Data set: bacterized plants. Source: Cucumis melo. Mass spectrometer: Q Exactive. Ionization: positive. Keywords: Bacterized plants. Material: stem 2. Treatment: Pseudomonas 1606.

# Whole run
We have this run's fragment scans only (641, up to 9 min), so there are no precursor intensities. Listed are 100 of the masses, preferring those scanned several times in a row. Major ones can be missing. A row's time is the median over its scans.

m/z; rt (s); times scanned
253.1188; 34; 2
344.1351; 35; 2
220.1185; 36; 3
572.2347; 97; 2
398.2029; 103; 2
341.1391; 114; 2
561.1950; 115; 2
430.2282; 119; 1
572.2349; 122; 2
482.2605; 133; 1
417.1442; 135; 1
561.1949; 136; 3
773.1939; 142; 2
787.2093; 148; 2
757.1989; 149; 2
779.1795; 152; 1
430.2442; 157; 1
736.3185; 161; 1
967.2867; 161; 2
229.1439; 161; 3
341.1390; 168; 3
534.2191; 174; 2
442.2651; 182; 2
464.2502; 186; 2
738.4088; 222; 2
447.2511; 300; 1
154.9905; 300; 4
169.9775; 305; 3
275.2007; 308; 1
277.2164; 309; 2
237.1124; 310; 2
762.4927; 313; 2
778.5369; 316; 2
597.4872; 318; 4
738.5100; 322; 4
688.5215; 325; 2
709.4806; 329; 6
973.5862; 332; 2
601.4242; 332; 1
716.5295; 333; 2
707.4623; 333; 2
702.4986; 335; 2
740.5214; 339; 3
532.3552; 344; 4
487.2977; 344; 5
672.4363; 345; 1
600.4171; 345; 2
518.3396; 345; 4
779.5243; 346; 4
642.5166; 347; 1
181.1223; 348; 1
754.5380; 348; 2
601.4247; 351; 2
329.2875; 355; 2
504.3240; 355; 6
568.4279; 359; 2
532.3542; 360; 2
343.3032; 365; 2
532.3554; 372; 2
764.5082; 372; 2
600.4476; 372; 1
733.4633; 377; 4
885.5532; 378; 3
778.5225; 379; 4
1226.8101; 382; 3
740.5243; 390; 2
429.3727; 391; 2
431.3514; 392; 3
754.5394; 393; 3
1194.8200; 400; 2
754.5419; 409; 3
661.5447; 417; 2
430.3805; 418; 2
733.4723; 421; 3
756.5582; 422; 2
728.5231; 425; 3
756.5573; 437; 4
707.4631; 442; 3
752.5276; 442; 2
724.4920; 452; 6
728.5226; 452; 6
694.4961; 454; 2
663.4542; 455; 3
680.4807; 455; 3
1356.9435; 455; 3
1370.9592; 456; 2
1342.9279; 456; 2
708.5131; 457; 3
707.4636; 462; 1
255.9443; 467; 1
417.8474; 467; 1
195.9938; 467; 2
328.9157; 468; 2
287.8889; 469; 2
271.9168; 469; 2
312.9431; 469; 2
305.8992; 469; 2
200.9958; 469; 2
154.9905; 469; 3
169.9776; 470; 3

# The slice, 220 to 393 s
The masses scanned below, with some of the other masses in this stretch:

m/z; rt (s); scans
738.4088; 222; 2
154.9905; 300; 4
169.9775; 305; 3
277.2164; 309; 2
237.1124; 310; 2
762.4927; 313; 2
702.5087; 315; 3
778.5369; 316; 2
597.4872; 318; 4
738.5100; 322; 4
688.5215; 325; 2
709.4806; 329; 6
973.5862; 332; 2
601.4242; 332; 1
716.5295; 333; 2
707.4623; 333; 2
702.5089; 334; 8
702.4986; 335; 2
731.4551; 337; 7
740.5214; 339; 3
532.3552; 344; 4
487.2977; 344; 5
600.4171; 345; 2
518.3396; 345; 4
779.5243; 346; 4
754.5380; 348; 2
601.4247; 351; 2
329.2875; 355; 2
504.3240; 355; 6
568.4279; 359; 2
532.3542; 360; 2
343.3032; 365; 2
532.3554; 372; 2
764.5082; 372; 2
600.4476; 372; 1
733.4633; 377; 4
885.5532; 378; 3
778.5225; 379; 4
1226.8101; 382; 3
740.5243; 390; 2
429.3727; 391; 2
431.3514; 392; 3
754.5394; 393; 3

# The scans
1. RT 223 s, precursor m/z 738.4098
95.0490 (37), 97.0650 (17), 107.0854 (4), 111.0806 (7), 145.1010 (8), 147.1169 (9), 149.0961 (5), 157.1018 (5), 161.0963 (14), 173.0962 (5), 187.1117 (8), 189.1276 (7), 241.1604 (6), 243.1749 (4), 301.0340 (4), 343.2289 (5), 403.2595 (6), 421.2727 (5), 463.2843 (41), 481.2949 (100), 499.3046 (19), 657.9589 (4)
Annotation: C38H56O13, [M+NH4]+: Cucurbitacin B 2-O-beta-D-glucoside or an isomer (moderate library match). CC(=O)OC(C)(C)C=CC(=O)C(C)(O)C1C(O)CC2(C)C3CC=C4C(CC(OC5OC(CO)C(O)C(O)C5O)C(=O)C4(C)C)C3(C)C(=O)CC12C. Belongs to Lipids and lipid-like molecules / Steroids and steroid derivatives.
Assigned peaks:
- 499.3046 C30H43O6+
- 481.2949 C30H41O5+
- 421.2727 C28H37O3+
- 189.1276 C13H17O+
- 161.0963 C11H13O+
- 111.0806 C7H11O+
- 97.0650 C6H9O+
- 95.0490 C6H7O+

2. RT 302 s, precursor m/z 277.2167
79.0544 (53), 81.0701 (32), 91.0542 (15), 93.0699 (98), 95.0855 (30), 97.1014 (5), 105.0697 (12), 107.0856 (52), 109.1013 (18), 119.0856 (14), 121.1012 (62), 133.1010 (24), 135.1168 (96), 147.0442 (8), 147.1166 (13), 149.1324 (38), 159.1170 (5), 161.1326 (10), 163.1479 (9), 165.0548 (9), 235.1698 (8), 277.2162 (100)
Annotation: Ion formula C18H29O2+; adduct and structure open. May be an in-source fragment. (p = 1.00).
Assigned peaks:
- 277.2162 C18H29O2+ precursor
- 235.1698 C15H23O2+ (loss of C3H6)
- 163.1479 C12H19+
- 161.1326 C12H17+
- 159.1170 C12H15+
- 149.1324 C11H17+
- 147.1166 C11H15+
- 135.1168 C10H15+
- 133.1010 C10H13+
- 121.1012 C9H13+
- 119.0856 C9H11+
- 109.1013 C8H13+
- 107.0856 C8H11+
- 105.0697 C8H9+
- 97.1014 C7H13+
- 95.0855 C7H11+
- 93.0699 C7H9+
- 91.0542 C7H7+
- 81.0701 C6H9+
- 79.0544 C6H7+

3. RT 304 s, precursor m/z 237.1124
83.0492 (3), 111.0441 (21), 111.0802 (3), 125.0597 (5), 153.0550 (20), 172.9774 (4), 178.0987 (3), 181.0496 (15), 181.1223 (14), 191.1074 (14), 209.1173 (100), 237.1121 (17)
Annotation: Ion formula C13H17O4+; adduct and structure open. (p = 0.99).
Assigned peaks:
- 237.1121 C13H17O4+ precursor
- 209.1173 C12H17O3+ (loss of CO)
- 191.1074 C12H15O2+ (loss of CH2O2)
- 181.1223 C11H17O2+ (loss of C2O2)
- 181.0496 C9H9O4+ (loss of C4H8)
- 153.0550 C8H9O3+ (loss of C5H8O)
- 125.0597 C7H9O2+
- 111.0441 C6H7O2+

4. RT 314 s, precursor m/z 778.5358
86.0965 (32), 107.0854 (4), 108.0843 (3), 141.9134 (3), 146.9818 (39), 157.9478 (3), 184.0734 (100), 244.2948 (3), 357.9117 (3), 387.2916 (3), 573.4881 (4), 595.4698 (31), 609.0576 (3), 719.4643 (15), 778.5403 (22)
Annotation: Ion formula C42H78NNaO8P+; adduct and structure open. (p = 0.97). Likely class: Glycerophospholipids.
Assigned peaks:
- 778.5403 C42H78NNaO8P+ precursor
- 719.4643 C39H69NaO8P+ (loss of C3H9N)
- 146.9818 C2H5NaO4P+
- 107.0854 C8H11+
- 86.0965 C5H12N+

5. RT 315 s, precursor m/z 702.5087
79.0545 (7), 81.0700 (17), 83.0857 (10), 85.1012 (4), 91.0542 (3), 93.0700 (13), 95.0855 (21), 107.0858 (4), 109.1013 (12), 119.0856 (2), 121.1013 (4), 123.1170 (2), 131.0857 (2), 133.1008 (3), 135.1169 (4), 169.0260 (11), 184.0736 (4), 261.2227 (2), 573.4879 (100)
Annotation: Ion formula C38H73NO8P+; adduct and structure open. (p = 0.99). Likely class: Glycerophospholipids.
Assigned peaks:
- 573.4879 C37H65O4+
- 169.0260 C4H10O5P+
- 109.1013 C8H13+
- 107.0858 C8H11+
- 95.0855 C7H11+
- 93.0700 C7H9+
- 85.1012 C6H13+
- 83.0857 C6H11+
- 81.0700 C6H9+
- 79.0545 C6H7+

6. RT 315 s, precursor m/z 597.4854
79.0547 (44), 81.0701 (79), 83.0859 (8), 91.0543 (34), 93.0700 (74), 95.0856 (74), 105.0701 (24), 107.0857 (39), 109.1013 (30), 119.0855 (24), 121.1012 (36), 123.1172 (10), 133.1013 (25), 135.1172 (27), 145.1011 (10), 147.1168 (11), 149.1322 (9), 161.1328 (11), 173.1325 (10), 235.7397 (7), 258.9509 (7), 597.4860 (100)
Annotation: Ion formula C39H65O4+; adduct and structure open. (p = 1.00). Likely class: Glycerolipids.
Assigned peaks:
- 597.4860 C39H65O4+ precursor
- 173.1325 C13H17+
- 161.1328 C12H17+
- 149.1322 C11H17+
- 147.1168 C11H15+
- 145.1011 C11H13+
- 135.1172 C10H15+
- 133.1013 C10H13+
- 123.1172 C9H15+
- 121.1012 C9H13+
- 119.0855 C9H11+
- 109.1013 C8H13+
- 107.0857 C8H11+
- 105.0701 C8H9+
- 95.0856 C7H11+
- 93.0700 C7H9+
- 91.0543 C7H7+
- 83.0859 C6H11+
- 81.0701 C6H9+
- 79.0547 C6H7+

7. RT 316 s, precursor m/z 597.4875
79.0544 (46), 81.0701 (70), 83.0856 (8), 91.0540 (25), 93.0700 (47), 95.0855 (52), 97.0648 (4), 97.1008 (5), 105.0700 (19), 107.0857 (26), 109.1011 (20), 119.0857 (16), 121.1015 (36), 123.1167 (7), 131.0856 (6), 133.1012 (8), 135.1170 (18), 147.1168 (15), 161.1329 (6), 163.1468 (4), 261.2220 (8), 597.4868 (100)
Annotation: Ion formula C39H65O4+; adduct and structure open. (p = 1.00). Likely class: Glycerolipids.
Assigned peaks:
- 597.4868 C39H65O4+ precursor
- 261.2220 C18H29O+
- 161.1329 C12H17+
- 147.1168 C11H15+
- 135.1170 C10H15+
- 133.1012 C10H13+
- 131.0856 C10H11+
- 123.1167 C9H15+
- 121.1015 C9H13+
- 119.0857 C9H11+
- 109.1011 C8H13+
- 107.0857 C8H11+
- 105.0700 C8H9+
- 97.1008 C7H13+
- 97.0648 C6H9O+
- 95.0855 C7H11+
- 93.0700 C7H9+
- 91.0540 C7H7+
- 83.0856 C6H11+
- 81.0701 C6H9+
- 79.0544 C6H7+

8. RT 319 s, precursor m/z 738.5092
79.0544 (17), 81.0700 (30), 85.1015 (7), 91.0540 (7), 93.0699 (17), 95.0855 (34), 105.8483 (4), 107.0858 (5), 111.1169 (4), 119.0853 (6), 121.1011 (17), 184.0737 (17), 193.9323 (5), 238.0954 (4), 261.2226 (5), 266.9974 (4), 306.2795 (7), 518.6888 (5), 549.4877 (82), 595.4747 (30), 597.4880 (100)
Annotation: Ion formula C41H73NO8P+; adduct and structure open. (p = 0.99). Likely class: Glycerophospholipids.
Assigned peaks:
- 597.4880 C39H65O4+
- 595.4747 C39H63O4+
- 549.4877 C35H65O4+
- 306.2795 C20H36NO+
- 261.2226 C18H29O+
- 184.0737 C5H15NO4P+
- 121.1011 C9H13+
- 119.0853 C9H11+
- 111.1169 C8H15+
- 107.0858 C8H11+
- 95.0855 C7H11+
- 93.0699 C7H9+
- 91.0540 C7H7+
- 85.1015 C6H13+
- 81.0700 C6H9+
- 79.0544 C6H7+

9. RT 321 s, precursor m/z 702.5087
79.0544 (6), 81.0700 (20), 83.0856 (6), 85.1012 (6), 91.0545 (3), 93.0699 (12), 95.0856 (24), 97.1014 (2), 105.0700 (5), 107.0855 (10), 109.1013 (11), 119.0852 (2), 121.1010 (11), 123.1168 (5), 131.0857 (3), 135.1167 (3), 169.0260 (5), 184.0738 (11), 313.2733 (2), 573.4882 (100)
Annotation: Ion formula C38H73NO8P+; adduct and structure open. (p = 0.99). Likely class: Glycerophospholipids.
Assigned peaks:
- 573.4882 C37H65O4+
- 184.0738 C5H15NO4P+
- 169.0260 C4H10O5P+
- 123.1168 C9H15+
- 121.1010 C9H13+
- 109.1013 C8H13+
- 107.0855 C8H11+
- 105.0700 C8H9+
- 95.0856 C7H11+
- 93.0699 C7H9+
- 85.1012 C6H13+
- 83.0856 C6H11+
- 81.0700 C6H9+
- 79.0544 C6H7+

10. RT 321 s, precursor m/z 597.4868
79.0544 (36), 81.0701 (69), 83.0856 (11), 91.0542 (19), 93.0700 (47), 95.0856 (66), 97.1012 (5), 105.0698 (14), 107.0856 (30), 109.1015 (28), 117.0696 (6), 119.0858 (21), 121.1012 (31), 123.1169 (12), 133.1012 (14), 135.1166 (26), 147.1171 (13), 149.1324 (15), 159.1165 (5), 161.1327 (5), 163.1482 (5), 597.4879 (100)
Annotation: Ion formula C39H65O4+; adduct and structure open. (p = 1.00). Likely class: Glycerolipids.
Assigned peaks:
- 597.4879 C39H65O4+ precursor
- 163.1482 C12H19+
- 161.1327 C12H17+
- 159.1165 C12H15+
- 149.1324 C11H17+
- 147.1171 C11H15+
- 135.1166 C10H15+
- 133.1012 C10H13+
- 123.1169 C9H15+
- 121.1012 C9H13+
- 119.0858 C9H11+
- 117.0696 C9H9+
- 109.1015 C8H13+
- 107.0856 C8H11+
- 105.0698 C8H9+
- 97.1012 C7H13+
- 95.0856 C7H11+
- 93.0700 C7H9+
- 91.0542 C7H7+
- 83.0856 C6H11+
- 81.0701 C6H9+
- 79.0544 C6H7+

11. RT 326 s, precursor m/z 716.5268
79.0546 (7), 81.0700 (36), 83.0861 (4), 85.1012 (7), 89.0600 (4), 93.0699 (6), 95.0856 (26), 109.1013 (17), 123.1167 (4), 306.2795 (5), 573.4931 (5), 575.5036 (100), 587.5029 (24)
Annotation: Level 3: PE 34:2 | C39H74NO8P | [M+H]+. Only the total of carbons and double bonds is known.
Assigned peaks:
- 587.5029 C38H67O4+
- 575.5036 C37H67O4+
- 306.2795 C20H36NO+
- 109.1013 C8H13+
- 95.0856 C7H11+
- 93.0699 C7H9+
- 85.1012 C6H13+
- 83.0861 C6H11+
- 81.0700 C6H9+
- 79.0546 C6H7+

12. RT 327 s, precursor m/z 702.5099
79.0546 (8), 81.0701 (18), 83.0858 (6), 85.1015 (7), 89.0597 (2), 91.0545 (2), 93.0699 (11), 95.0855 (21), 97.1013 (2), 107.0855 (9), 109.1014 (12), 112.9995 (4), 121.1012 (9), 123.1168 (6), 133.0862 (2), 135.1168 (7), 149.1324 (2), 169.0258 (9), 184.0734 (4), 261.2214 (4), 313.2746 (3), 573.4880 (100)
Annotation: Ion formula C38H73NO8P+; adduct and structure open. (p = 0.99). Likely class: Glycerophospholipids.
Assigned peaks:
- 573.4880 C37H65O4+
- 184.0734 C5H15NO4P+
- 169.0258 C4H10O5P+
- 135.1168 C10H15+
- 123.1168 C9H15+
- 121.1012 C9H13+
- 112.9995 CH6O4P+
- 109.1014 C8H13+
- 107.0855 C8H11+
- 95.0855 C7H11+
- 93.0699 C7H9+
- 85.1015 C6H13+
- 83.0858 C6H11+
- 81.0701 C6H9+
- 79.0546 C6H7+

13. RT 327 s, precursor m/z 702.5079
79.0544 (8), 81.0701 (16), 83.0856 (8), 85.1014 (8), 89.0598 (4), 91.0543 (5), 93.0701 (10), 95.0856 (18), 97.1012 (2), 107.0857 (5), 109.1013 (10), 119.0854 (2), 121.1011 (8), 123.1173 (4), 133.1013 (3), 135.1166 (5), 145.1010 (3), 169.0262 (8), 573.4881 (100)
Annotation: Ion formula C38H73NO8P+; adduct and structure open. (p = 0.99). Likely class: Glycerophospholipids.
Assigned peaks:
- 573.4881 C37H65O4+
- 169.0262 C4H10O5P+
- 135.1166 C10H15+
- 121.1011 C9H13+
- 109.1013 C8H13+
- 107.0857 C8H11+
- 95.0856 C7H11+
- 93.0701 C7H9+
- 91.0543 C7H7+
- 85.1014 C6H13+
- 83.0856 C6H11+
- 81.0701 C6H9+
- 79.0544 C6H7+

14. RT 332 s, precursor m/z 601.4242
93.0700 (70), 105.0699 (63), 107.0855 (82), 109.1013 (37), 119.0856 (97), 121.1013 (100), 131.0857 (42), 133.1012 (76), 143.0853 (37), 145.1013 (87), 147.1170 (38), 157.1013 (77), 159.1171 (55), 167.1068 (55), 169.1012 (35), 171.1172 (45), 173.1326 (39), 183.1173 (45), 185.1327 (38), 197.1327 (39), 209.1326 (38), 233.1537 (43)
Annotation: Ion formula C40H57O4+; adduct and structure open. (p = 1.00). Likely class: Prenol lipids.
Assigned peaks:
- 233.1537 C15H21O2+
- 209.1326 C16H17+
- 197.1327 C15H17+
- 185.1327 C14H17+
- 183.1173 C14H15+
- 173.1326 C13H17+
- 171.1172 C13H15+
- 169.1012 C13H13+
- 167.1068 C10H15O2+
- 159.1171 C12H15+
- 157.1013 C12H13+
- 147.1170 C11H15+
- 145.1013 C11H13+
- 143.0853 C11H11+
- 133.1012 C10H13+
- 131.0857 C10H11+
- 121.1013 C9H13+
- 119.0856 C9H11+
- 109.1013 C8H13+
- 107.0855 C8H11+
- 105.0699 C8H9+
- 93.0700 C7H9+

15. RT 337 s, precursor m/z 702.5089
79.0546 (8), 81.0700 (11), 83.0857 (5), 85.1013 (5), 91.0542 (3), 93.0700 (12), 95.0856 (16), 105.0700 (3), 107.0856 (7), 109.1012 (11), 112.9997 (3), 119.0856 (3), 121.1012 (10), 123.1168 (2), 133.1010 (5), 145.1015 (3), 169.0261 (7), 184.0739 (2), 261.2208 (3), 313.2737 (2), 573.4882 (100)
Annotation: Ion formula C38H73NO8P+; adduct and structure open. (p = 0.99). Likely class: Glycerophospholipids.
Assigned peaks:
- 573.4882 C37H65O4+
- 169.0261 C4H10O5P+
- 133.1010 C10H13+
- 121.1012 C9H13+
- 109.1012 C8H13+
- 107.0856 C8H11+
- 95.0856 C7H11+
- 93.0700 C7H9+
- 85.1013 C6H13+
- 83.0857 C6H11+
- 81.0700 C6H9+
- 79.0546 C6H7+

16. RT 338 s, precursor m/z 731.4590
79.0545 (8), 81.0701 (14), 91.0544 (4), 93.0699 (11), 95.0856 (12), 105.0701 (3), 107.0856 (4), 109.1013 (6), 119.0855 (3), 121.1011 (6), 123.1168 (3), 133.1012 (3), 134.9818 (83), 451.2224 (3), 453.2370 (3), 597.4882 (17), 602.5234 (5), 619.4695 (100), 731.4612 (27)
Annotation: Likely formula C40H69O8P ([M+Na]+, ion C40H69NaO8P+). (p = 0.92). Likely class: Glycerophospholipids.
Assigned peaks:
- 731.4612 C40H69NaO8P+ precursor
- 134.9818 CH5NaO4P+
- 121.1011 C9H13+
- 109.1013 C8H13+
- 107.0856 C8H11+
- 95.0856 C7H11+
- 93.0699 C7H9+
- 81.0701 C6H9+
- 79.0545 C6H7+

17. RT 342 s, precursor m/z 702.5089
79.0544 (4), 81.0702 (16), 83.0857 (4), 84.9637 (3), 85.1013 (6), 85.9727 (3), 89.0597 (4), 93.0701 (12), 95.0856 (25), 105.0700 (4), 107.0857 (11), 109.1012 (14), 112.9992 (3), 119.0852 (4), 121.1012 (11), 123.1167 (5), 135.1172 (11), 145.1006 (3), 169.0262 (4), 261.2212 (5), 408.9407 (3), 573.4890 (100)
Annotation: Ion formula C38H73NO8P+; adduct and structure open. (p = 0.99). Likely class: Glycerophospholipids.
Assigned peaks:
- 573.4890 C37H65O4+
- 261.2212 C18H29O+
- 169.0262 C4H10O5P+
- 135.1172 C10H15+
- 123.1167 C9H15+
- 121.1012 C9H13+
- 109.1012 C8H13+
- 107.0857 C8H11+
- 95.0856 C7H11+
- 93.0701 C7H9+
- 85.1013 C6H13+
- 83.0857 C6H11+
- 81.0702 C6H9+

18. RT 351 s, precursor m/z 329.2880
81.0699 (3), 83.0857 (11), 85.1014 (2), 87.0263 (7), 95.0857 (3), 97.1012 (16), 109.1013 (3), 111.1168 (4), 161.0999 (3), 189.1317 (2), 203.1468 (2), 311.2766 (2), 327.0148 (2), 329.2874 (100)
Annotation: Likely formula C20H40OS ([M+H]+, ion C20H41OS+). (p = 0.73).
Assigned peaks:
- 329.2874 C20H41OS+ precursor
- 311.2766 C20H39S+ (loss of H2O)
- 203.1468 C11H23OS+
- 189.1317 C10H21OS+
- 161.0999 C8H17OS+
- 111.1168 C8H15+
- 109.1013 C8H13+
- 97.1012 C7H13+
- 95.0857 C7H11+
- 87.0263 C4H7S+
- 85.1014 C6H13+
- 83.0857 C6H11+
- 81.0699 C6H9+

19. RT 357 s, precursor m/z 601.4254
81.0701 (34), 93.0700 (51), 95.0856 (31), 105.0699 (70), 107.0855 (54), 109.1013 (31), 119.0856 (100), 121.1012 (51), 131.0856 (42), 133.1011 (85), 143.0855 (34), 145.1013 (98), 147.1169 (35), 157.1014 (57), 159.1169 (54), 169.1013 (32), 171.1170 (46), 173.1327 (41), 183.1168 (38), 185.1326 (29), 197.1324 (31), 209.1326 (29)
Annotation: Ion formula C40H57O4+; adduct and structure open. (p = 1.00). Likely class: Prenol lipids.
Assigned peaks:
- 209.1326 C16H17+
- 197.1324 C15H17+
- 185.1326 C14H17+
- 183.1168 C14H15+
- 173.1327 C13H17+
- 171.1170 C13H15+
- 169.1013 C13H13+
- 159.1169 C12H15+
- 157.1014 C12H13+
- 147.1169 C11H15+
- 145.1013 C11H13+
- 143.0855 C11H11+
- 133.1011 C10H13+
- 131.0856 C10H11+
- 121.1012 C9H13+
- 119.0856 C9H11+
- 109.1013 C8H13+
- 107.0855 C8H11+
- 105.0699 C8H9+
- 95.0856 C7H11+
- 93.0700 C7H9+
- 81.0701 C6H9+

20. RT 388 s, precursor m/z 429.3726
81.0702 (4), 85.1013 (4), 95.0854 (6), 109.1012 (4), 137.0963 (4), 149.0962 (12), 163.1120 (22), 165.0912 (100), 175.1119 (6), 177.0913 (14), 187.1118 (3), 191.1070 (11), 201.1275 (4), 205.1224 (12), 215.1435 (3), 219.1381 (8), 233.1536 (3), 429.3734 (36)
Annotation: Ion formula C29H49O2+; adduct and structure open. (p = 0.98). Likely class: Prenol lipids.
Possible structures for C29H48O2 [M+H]+ (probability):
- Cc1c(C)c2c(c(C)c1O)CCC(C)(C=CCC(C)CCCC(C)CCCC(C)C)O2: 0.26
- other: 0.74
Assigned peaks:
- 429.3734 C29H49O2+ precursor
- 219.1381 C14H19O2+
- 205.1224 C13H17O2+
- 201.1275 C14H17O+
- 191.1070 C12H15O2+
- 177.0913 C11H13O2+
- 175.1119 C12H15O+
- 165.0912 C10H13O2+
- 163.1120 C11H15O+
- 149.0962 C10H13O+
- 137.0963 C9H13O+
- 95.0854 C7H11+
- 85.1013 C6H13+

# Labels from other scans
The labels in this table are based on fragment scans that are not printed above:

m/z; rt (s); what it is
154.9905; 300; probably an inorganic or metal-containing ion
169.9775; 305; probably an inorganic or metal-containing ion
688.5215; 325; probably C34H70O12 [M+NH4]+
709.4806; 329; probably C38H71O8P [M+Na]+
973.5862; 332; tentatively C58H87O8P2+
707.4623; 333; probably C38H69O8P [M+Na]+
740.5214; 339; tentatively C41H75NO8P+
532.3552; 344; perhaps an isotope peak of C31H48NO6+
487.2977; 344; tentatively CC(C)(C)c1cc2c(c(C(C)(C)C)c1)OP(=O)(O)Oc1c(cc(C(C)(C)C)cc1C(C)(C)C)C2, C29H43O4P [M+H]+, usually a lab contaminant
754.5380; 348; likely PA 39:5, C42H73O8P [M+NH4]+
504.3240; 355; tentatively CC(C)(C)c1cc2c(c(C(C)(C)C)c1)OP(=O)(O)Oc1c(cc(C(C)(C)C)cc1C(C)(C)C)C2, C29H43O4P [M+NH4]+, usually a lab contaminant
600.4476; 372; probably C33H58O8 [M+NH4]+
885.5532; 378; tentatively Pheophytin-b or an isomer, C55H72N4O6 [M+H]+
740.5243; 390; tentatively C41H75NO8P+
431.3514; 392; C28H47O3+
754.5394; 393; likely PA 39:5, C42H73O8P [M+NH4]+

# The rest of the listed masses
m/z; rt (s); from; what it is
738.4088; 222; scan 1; tentatively Cucurbitacin B 2-O-beta-D-glucoside or an isomer, C38H56O13 [M+NH4]+
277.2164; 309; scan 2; C18H29O2+
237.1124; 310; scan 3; C13H17O4+
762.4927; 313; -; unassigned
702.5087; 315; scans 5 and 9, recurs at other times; C38H73NO8P+ (perhaps background, or a peak's tail)
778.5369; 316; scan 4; C42H78NNaO8P+
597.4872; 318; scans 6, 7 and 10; C39H65O4+
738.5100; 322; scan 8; C41H73NO8P+
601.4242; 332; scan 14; C40H57O4+
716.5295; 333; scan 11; PE 34:2, C39H74NO8P [M+H]+
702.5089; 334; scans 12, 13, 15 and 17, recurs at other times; C38H73NO8P+ (perhaps background, or a peak's tail)
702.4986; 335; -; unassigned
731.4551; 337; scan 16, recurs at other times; probably C40H69O8P [M+Na]+ (perhaps background, or a peak's tail)
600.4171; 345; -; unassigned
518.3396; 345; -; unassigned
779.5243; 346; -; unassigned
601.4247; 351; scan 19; C40H57O4+
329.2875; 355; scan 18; probably C20H40OS [M+H]+
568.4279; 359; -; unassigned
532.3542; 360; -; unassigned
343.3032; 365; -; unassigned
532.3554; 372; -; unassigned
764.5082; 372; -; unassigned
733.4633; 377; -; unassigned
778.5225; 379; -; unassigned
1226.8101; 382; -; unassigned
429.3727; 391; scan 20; C29H49O2+